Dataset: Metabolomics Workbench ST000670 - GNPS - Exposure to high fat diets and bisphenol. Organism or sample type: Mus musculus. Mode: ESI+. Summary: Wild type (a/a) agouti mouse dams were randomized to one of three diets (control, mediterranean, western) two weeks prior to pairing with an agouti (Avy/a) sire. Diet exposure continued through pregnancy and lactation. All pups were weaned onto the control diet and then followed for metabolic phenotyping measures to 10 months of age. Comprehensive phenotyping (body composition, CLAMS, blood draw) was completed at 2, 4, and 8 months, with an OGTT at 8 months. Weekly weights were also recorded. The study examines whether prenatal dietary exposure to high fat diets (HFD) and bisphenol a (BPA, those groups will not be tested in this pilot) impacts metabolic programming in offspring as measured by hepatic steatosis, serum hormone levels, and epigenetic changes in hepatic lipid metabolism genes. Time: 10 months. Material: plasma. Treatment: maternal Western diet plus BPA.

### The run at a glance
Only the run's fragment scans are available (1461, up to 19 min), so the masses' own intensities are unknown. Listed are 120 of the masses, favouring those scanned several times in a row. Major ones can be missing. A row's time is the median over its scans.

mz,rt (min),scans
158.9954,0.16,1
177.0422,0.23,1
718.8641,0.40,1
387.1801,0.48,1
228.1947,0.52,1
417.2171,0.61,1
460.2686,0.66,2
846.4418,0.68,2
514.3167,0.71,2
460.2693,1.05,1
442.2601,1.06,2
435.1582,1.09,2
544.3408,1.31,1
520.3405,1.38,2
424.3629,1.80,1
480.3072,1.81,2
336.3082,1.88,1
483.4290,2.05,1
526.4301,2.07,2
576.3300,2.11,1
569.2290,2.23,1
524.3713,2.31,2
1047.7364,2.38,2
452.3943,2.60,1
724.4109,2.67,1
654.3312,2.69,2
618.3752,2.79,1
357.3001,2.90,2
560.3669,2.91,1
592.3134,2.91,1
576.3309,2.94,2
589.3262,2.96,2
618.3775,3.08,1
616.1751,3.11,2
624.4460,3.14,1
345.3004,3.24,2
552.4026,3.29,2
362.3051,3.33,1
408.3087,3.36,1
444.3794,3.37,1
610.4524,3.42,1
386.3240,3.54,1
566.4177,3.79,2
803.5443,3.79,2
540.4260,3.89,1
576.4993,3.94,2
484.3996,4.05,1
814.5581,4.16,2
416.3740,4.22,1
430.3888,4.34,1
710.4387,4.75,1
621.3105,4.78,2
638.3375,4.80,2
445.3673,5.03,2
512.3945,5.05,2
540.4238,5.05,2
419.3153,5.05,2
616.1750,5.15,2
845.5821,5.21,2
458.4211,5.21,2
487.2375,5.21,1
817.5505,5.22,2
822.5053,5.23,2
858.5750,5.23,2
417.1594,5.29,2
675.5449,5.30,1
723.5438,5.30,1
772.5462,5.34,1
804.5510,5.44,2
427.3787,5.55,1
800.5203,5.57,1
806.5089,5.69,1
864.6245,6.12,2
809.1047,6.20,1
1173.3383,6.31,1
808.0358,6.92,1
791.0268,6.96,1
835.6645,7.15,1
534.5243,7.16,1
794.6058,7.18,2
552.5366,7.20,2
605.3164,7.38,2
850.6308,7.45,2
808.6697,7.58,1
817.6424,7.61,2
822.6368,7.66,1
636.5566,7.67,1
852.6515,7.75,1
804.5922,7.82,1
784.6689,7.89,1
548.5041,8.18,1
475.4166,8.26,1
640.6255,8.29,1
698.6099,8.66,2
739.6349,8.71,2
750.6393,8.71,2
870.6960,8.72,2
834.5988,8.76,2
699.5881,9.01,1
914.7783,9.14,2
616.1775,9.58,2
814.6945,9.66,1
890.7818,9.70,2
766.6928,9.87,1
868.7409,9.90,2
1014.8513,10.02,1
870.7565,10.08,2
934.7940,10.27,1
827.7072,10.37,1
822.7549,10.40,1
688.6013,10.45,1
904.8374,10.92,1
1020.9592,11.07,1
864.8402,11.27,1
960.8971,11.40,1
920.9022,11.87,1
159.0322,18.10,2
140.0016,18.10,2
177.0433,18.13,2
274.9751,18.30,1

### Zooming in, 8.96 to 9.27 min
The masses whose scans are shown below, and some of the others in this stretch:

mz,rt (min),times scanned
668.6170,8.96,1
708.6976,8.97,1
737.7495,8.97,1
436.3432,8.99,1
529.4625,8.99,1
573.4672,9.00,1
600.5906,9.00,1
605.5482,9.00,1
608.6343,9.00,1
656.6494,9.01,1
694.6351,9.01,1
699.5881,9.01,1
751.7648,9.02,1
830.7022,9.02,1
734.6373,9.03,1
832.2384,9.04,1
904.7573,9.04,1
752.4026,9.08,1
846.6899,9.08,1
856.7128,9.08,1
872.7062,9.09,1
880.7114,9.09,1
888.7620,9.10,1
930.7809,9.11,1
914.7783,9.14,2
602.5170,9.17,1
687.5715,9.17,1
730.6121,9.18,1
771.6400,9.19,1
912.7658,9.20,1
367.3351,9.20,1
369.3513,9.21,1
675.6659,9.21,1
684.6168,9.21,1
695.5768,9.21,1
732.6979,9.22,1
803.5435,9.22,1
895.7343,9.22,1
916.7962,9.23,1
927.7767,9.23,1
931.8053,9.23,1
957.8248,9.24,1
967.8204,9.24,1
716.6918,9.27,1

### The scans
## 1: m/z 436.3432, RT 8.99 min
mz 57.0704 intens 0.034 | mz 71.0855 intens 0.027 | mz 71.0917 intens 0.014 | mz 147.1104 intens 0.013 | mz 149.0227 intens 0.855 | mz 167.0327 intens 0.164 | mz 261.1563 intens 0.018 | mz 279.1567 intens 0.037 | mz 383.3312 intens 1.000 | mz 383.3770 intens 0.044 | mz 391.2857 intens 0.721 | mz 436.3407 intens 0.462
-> Best ion formula, uncertain: C26H46NO4+.
Assigned peaks: m/z 436.3407 C26H46NO4+ precursor; m/z 391.2857 C24H39O4+ loss of C2H7N; m/z 149.0227 C8H5O3+

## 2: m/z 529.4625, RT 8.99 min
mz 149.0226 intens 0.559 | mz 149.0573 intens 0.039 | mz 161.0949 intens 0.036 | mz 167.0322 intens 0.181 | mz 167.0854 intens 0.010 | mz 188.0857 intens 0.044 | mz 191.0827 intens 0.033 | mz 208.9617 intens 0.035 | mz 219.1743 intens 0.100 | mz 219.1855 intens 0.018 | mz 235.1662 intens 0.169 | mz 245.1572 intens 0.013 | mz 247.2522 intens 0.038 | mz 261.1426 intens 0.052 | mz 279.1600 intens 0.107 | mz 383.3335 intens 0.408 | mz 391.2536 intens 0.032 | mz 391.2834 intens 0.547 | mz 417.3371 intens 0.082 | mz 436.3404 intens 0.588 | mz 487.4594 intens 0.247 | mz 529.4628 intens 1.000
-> Best ion formula, uncertain: C35H61O3+. This scan alone may not settle the call.

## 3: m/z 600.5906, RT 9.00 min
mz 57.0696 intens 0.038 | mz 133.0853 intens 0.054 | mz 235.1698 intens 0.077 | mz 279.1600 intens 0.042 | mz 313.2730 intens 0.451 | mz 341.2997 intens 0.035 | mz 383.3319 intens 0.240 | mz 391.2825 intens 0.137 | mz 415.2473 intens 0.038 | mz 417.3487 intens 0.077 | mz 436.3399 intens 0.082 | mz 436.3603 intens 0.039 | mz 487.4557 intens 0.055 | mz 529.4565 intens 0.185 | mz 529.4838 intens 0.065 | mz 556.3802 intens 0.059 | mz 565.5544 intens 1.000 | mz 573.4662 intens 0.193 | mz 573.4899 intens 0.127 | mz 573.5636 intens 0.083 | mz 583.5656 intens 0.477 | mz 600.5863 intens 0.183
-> Likely formula C37H74O4 ([M+NH4]+, ion C37H78NO4+). Likely class: Glycerolipids.
Assigned peaks: m/z 600.5863 C37H78NO4+ precursor; m/z 583.5656 C37H75O4+ loss of NH3; m/z 565.5544 C37H73O3+ loss of H2O + NH3; m/z 313.2730 C19H37O3+

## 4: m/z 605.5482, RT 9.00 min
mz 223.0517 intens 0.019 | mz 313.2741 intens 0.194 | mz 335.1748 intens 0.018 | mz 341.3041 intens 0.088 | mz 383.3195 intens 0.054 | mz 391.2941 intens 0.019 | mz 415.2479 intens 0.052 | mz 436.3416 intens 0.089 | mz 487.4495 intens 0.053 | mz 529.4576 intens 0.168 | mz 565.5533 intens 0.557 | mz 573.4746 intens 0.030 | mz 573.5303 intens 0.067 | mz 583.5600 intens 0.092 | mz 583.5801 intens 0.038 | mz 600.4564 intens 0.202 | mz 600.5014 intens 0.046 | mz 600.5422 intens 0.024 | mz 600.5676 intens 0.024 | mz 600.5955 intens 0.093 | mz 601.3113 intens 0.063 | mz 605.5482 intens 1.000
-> Comes out with scan 3, and together they fit one molecule, C37H74O4, as [M+NH4]+ there and [M+Na]+ here. The ion is then C37H74NaO4+.
Assigned peaks: m/z 605.5482 C37H74NaO4+ precursor; m/z 565.5533 C37H73O3+ loss of HNaO; m/z 487.4495 C31H60NaO2+; m/z 341.3041 C21H41O3+; m/z 313.2741 C19H37O3+

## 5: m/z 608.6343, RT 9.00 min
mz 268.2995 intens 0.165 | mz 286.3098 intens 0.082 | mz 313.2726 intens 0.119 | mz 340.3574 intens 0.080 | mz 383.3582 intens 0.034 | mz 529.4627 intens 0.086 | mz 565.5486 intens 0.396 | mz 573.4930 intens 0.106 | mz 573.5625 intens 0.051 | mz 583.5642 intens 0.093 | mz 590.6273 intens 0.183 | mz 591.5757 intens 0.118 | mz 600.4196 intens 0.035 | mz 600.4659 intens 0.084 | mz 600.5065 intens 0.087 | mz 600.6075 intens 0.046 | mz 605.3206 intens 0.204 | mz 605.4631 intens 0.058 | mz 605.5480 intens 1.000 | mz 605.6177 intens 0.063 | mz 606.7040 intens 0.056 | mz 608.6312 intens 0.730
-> Best ion formula, uncertain: C40H82NO2+. This scan alone may not settle the call. Much of the strong signal is not assigned to this ion.

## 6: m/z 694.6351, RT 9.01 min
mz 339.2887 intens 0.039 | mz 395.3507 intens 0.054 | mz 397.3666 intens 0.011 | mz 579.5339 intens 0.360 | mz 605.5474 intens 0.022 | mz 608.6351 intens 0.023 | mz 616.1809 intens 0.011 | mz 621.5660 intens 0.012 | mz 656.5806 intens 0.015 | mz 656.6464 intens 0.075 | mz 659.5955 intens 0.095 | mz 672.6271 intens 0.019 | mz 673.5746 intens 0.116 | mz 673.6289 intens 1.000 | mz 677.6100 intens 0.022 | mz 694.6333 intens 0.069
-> Best ion formula, uncertain: C43H84NO5+. Much of the strong signal is not assigned to this ion.

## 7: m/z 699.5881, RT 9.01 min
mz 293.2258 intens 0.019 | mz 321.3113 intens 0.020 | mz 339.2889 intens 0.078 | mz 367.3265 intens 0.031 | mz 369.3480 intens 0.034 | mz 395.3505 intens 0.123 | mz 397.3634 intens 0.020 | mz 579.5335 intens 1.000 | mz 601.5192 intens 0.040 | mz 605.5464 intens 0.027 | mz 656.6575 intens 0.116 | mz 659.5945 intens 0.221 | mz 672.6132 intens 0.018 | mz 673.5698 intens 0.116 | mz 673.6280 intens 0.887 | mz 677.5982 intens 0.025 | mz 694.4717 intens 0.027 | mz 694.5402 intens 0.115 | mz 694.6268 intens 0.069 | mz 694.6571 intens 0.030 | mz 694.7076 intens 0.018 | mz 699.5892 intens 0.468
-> Best ion formula, uncertain: C43H80NaO5+.

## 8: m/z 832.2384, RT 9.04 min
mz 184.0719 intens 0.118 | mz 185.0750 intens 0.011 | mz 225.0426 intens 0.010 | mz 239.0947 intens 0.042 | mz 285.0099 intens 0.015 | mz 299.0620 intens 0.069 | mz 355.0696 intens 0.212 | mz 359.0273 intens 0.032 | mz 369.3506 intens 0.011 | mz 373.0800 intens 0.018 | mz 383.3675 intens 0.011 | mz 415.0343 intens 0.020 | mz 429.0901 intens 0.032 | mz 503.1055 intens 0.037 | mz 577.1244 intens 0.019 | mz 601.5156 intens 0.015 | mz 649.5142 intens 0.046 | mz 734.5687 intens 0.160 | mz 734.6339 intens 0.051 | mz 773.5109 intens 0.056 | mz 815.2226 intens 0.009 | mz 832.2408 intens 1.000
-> Reads as siloxane background ion.

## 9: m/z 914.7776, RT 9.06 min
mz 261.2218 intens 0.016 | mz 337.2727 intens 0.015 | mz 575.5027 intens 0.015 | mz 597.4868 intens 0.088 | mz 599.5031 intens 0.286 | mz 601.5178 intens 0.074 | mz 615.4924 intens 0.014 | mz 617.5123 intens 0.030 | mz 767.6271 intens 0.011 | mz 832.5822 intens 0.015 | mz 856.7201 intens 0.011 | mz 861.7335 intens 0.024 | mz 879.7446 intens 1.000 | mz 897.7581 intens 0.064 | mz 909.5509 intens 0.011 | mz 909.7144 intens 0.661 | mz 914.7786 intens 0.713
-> Best ion formula, uncertain: C57H104NO7+.
Assigned peaks: m/z 914.7786 C57H104NO7+ precursor; m/z 897.7581 C57H101O7+ loss of NH3; m/z 879.7446 C57H99O6+ loss of H2O + NH3; m/z 601.5178 C39H69O4+; m/z 599.5031 C39H67O4+; m/z 597.4868 C39H65O4+

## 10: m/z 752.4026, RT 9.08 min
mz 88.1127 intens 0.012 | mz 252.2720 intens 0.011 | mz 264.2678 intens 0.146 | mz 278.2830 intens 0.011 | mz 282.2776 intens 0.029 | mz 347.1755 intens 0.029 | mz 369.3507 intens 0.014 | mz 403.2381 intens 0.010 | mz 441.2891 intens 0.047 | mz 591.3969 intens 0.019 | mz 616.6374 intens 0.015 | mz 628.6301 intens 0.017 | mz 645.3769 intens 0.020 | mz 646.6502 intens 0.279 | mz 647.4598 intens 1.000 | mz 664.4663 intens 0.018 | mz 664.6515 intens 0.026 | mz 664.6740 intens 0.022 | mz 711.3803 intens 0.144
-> No formula scored well. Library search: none.

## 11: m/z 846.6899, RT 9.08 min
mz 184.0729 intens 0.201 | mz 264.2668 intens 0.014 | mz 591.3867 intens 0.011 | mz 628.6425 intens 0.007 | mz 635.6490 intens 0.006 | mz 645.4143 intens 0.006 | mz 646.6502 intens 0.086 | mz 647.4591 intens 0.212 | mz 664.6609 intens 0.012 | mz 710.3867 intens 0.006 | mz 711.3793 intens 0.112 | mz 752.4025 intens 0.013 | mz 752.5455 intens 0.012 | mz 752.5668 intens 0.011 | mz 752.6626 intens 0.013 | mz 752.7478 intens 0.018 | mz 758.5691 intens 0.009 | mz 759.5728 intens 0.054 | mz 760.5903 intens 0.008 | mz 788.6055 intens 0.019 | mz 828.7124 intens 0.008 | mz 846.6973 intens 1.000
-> Best ion formula, uncertain: C48H97NO8P+. This scan alone may not settle the call.

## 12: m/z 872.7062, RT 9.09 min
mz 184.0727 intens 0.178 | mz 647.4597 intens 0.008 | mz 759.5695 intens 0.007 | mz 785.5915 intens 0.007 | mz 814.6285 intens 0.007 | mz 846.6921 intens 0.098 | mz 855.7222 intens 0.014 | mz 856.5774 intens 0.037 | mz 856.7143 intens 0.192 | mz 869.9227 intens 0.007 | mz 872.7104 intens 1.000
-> Best ion formula, uncertain: C50H99NO8P+. Likely class: Glycerophospholipids.
Assigned peaks: m/z 872.7104 C50H99NO8P+ precursor; m/z 846.6921 C48H97NO8P+ loss of C2H2; m/z 184.0727 C5H15NO4P+

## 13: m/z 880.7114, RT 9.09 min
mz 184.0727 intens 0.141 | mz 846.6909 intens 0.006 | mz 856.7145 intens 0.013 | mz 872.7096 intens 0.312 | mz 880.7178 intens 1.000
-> Best ion formula, uncertain: C52H99NO7P+.

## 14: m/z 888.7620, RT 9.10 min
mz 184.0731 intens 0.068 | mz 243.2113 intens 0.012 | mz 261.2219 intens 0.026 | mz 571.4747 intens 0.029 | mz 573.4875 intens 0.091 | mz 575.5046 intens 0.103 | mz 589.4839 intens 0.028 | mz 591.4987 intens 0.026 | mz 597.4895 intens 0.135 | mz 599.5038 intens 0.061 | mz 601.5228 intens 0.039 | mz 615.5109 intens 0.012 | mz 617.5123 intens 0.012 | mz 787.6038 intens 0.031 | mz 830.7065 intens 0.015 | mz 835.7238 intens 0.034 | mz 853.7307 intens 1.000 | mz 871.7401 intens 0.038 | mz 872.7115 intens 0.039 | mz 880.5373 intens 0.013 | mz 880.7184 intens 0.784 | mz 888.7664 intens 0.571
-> Best ion formula, uncertain: C55H102NO7+.
Assigned peaks: m/z 888.7664 C55H102NO7+ precursor; m/z 853.7307 C55H97O6+ loss of H2O + NH3; m/z 599.5038 C39H67O4+; m/z 575.5046 C37H67O4+; m/z 573.4875 C37H65O4+

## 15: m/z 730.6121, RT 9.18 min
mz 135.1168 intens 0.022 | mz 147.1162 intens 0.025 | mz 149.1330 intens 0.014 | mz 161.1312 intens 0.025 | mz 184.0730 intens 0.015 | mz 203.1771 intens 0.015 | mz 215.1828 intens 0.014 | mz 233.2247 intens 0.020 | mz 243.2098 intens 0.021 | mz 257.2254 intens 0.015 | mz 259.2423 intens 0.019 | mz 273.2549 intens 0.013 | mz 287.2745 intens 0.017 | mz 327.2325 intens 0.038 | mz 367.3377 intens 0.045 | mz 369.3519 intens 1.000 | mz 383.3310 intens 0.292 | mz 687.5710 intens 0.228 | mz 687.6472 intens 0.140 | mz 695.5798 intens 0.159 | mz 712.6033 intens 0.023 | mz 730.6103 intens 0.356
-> Probably CE 22:6;O, C49H76O3, as [M+NH4]+.
Assigned peaks: m/z 730.6103 C49H80NO3+ precursor; m/z 695.5798 C49H75O2+ loss of H2O + NH3; m/z 687.5710 C47H75O3+ loss of C2H5N; m/z 383.3310 C27H43O+; m/z 369.3519 C27H45+; m/z 367.3377 C27H43+

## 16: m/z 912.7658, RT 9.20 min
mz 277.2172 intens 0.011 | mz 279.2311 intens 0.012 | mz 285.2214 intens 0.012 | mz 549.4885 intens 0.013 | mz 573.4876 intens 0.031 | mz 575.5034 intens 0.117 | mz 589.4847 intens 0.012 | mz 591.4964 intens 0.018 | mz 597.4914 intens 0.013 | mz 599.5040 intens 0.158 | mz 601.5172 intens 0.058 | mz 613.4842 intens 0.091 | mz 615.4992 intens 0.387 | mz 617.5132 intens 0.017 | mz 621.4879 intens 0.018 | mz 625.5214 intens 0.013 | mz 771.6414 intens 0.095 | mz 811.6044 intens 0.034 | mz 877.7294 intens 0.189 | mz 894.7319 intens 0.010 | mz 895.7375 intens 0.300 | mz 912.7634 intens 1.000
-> Composition C57H102NO7+; not identified further.
Assigned peaks: m/z 912.7634 C57H102NO7+ precursor; m/z 895.7375 C57H99O7+ loss of NH3; m/z 877.7294 C57H97O6+ loss of H2O + NH3; m/z 771.6414 C48H85NO6+•; m/z 617.5132 C39H69O5+; m/z 615.4992 C39H67O5+; m/z 613.4842 C39H65O5+; m/z 601.5172 C39H69O4+; m/z 599.5040 C39H67O4+; m/z 591.4964 C37H67O5+; m/z 575.5034 C37H67O4+; m/z 573.4876 C37H65O4+

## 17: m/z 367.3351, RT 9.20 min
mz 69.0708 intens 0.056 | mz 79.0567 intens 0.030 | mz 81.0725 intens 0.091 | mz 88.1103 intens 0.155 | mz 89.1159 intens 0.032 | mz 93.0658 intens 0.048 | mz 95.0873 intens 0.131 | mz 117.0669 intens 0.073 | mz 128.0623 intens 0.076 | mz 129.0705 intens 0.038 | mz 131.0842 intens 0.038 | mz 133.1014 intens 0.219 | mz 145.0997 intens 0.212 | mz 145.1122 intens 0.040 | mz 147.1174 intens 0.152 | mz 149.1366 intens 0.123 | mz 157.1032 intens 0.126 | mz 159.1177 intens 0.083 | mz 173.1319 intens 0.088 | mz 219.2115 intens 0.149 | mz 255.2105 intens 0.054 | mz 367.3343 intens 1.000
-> Composition C27H43+; not identified further. This scan alone may not settle the call.

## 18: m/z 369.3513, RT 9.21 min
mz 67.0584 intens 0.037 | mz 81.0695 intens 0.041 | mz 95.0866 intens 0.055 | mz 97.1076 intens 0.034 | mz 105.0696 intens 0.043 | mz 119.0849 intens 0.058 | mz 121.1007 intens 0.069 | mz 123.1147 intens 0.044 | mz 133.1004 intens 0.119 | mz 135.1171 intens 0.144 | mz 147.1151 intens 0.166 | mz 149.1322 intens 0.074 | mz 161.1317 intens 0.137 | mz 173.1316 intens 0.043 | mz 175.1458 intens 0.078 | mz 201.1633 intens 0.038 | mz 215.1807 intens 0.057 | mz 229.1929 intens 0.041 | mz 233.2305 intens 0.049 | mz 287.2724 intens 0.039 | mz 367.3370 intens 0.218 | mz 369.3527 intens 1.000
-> Composition C27H45+; not identified further. Possibly formed in the source.
Assigned peaks: m/z 369.3527 C27H45+ precursor; m/z 287.2724 C21H35+ loss of C6H10; m/z 215.1807 C16H23+; m/z 201.1633 C15H21+; m/z 173.1316 C13H17+; m/z 161.1317 C12H17+; m/z 149.1322 C11H17+; m/z 135.1171 C10H15+; m/z 133.1004 C10H13+; m/z 121.1007 C9H13+; m/z 119.0849 C9H11+; m/z 105.0696 C8H9+; m/z 95.0866 C7H11+; m/z 81.0695 C6H9+

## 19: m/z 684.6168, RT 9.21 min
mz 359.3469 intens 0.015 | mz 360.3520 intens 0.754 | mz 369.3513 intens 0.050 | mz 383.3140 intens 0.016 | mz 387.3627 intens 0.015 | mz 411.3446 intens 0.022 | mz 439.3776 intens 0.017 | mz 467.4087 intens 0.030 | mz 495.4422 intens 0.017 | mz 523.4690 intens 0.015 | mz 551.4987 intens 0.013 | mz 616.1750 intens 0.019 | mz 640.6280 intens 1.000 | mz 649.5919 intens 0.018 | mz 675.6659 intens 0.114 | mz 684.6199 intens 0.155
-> Composition C41H82NO6+; not identified further.
Assigned peaks: m/z 684.6199 C41H82NO6+ precursor; m/z 640.6280 C40H82NO4+ loss of CO2; m/z 369.3513 C27H45+

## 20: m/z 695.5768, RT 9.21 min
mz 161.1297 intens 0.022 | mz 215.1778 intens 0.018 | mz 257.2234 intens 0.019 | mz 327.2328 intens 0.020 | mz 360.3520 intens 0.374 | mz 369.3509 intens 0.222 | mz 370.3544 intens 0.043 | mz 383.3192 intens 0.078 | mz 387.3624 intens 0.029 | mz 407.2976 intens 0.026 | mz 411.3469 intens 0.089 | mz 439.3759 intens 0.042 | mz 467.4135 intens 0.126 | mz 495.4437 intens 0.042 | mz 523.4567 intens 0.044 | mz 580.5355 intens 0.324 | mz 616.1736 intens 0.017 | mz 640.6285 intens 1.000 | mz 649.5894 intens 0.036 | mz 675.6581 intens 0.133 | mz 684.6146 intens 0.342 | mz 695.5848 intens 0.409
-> Reads as inorganic or metal-containing ion. This scan alone may not settle the call.

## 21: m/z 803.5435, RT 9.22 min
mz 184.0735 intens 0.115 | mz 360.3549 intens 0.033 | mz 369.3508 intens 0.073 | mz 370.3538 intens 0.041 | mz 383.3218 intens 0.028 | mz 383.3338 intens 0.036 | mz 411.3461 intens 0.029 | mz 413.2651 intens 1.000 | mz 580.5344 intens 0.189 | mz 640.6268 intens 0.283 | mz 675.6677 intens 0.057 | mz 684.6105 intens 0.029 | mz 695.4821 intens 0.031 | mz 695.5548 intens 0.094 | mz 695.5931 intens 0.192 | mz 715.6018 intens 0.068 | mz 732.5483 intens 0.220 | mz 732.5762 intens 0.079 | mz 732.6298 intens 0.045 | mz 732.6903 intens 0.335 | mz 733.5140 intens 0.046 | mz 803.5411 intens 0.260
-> Best ion formula, uncertain: C48H76NaO8+.

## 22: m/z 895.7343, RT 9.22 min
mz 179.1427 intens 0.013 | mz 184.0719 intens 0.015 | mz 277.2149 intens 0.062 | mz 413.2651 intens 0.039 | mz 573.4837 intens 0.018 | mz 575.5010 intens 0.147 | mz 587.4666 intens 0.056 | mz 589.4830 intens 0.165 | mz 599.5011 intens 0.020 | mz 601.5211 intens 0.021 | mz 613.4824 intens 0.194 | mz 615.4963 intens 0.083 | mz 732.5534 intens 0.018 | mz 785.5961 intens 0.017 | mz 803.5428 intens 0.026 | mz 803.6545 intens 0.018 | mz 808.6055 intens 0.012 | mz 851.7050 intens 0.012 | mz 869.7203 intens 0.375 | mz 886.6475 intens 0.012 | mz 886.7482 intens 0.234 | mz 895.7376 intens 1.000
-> Best ion formula, uncertain: C57H99O7+. This ion alone may not settle the call.
Assigned peaks: m/z 895.7376 C57H99O7+ precursor; m/z 869.7203 C55H97O7+ loss of C2H2; m/z 615.4963 C39H67O5+; m/z 613.4824 C39H65O5+; m/z 601.5211 C39H69O4+; m/z 599.5011 C39H67O4+; m/z 589.4830 C37H65O5+; m/z 587.4666 C37H63O5+; m/z 575.5010 C37H67O4+; m/z 277.2149 C18H29O2+

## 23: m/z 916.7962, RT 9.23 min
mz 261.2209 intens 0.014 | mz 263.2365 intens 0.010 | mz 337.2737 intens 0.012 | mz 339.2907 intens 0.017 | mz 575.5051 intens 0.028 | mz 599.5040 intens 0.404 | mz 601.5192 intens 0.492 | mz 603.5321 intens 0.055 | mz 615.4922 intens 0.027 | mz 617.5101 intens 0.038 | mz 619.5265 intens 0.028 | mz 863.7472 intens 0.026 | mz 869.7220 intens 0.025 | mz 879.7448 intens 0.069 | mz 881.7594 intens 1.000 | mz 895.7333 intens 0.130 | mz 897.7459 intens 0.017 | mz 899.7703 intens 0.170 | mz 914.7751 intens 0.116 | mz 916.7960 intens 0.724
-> Best ion formula, uncertain: C57H106NO7+.
Assigned peaks: m/z 916.7960 C57H106NO7+ precursor; m/z 899.7703 C57H103O7+ loss of NH3; m/z 881.7594 C57H101O6+ loss of H2O + NH3; m/z 603.5321 C39H71O4+; m/z 601.5192 C39H69O4+; m/z 599.5040 C39H67O4+

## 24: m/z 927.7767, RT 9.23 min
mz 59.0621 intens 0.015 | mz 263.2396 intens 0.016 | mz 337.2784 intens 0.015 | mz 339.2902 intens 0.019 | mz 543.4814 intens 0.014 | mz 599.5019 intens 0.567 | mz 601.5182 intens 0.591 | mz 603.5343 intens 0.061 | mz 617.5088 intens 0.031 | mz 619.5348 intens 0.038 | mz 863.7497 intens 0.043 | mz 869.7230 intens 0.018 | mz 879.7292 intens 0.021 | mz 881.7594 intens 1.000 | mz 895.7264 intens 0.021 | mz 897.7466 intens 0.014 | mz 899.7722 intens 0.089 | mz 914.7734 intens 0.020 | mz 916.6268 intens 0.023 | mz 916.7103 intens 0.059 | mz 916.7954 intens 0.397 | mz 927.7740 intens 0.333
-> Best ion formula, uncertain: C57H103N2O7+. This ion alone may not settle the call.

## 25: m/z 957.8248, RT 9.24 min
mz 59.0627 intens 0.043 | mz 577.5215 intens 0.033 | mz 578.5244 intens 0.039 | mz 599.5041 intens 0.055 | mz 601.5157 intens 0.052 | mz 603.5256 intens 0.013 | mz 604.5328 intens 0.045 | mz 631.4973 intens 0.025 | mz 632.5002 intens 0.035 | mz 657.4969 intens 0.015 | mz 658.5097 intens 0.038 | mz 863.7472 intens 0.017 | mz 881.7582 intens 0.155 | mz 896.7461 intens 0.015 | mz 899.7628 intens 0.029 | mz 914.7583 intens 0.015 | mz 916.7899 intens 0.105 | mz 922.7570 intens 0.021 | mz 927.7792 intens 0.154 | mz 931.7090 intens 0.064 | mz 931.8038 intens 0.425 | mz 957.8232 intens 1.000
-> Best ion formula, uncertain: C59H109N2O7+. This ion alone may not settle the call.
Assigned peaks: m/z 957.8232 C59H109N2O7+ precursor; m/z 931.8038 C57H107N2O7+ loss of C2H2; m/z 927.7792 C57H103N2O7+ loss of C2H6; m/z 916.7899 C56H104N2O7+•; m/z 881.7582 C57H101O6+ loss of C2H8N2O; m/z 631.4973 C39H67O6+; m/z 604.5328 C38H70NO4+; m/z 599.5041 C39H67O4+; m/z 577.5215 C37H69O4+

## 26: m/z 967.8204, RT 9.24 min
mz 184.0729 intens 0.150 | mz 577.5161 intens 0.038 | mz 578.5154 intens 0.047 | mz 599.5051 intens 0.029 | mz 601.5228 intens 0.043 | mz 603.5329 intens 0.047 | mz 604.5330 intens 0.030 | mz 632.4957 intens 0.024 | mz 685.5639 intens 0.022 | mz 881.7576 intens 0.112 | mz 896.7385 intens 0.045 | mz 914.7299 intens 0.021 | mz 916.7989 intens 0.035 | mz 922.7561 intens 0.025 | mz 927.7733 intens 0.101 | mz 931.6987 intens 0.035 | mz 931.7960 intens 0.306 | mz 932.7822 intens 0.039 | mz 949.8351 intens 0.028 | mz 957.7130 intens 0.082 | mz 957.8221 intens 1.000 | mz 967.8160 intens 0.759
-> Best ion formula, uncertain: C57H112N2O7P+. This scan alone may not settle the call.

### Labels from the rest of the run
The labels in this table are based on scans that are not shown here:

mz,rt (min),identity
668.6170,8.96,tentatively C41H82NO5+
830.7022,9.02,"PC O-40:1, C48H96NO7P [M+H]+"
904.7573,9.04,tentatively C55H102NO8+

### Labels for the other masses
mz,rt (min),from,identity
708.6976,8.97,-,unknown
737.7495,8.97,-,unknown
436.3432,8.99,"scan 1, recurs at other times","tentatively C26H46NO4+ (perhaps background, or a peak's tail)"
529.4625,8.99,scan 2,tentatively C35H61O3+
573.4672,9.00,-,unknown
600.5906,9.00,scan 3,probably C37H74O4 [M+NH4]+
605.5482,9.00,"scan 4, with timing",probably [M+Na]+ of the molecule that gives 600.5906 (C37H74O4)
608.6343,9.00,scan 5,tentatively C40H82NO2+ (the spectrum may be mixed)
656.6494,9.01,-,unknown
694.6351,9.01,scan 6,tentatively C43H84NO5+ (the spectrum may be mixed)
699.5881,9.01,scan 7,tentatively C43H80NaO5+
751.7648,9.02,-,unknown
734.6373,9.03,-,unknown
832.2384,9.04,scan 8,probably a siloxane background ion
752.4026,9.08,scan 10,unknown
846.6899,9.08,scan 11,tentatively C48H97NO8P+
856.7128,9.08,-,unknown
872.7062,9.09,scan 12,tentatively C50H99NO8P+
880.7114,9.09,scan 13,tentatively C52H99NO7P+
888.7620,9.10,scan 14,tentatively C55H102NO7+
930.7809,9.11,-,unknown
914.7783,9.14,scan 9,tentatively C57H104NO7+
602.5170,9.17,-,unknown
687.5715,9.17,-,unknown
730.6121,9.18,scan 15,"likely CE 22:6;O, C49H76O3 [M+NH4]+"
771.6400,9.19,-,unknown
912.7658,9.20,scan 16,C57H102NO7+
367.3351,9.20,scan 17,probably C27H43+
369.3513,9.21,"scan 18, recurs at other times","C27H45+ (perhaps background, or a peak's tail)"
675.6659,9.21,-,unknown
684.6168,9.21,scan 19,C41H82NO6+
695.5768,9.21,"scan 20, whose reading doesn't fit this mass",unknown
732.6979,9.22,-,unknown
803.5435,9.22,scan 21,tentatively C48H76NaO8+
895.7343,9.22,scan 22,tentatively C57H99O7+
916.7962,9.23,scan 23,tentatively C57H106NO7+
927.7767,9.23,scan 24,tentatively C57H103N2O7+
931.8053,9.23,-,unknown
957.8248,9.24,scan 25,tentatively C59H109N2O7+
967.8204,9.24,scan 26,tentatively C57H112N2O7P+
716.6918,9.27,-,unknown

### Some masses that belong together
- At 9.00 min, 2 masses probably come from one molecule, C37H74O4: 600.5906 [M+NH4]+ and 605.5482 [M+Na]+.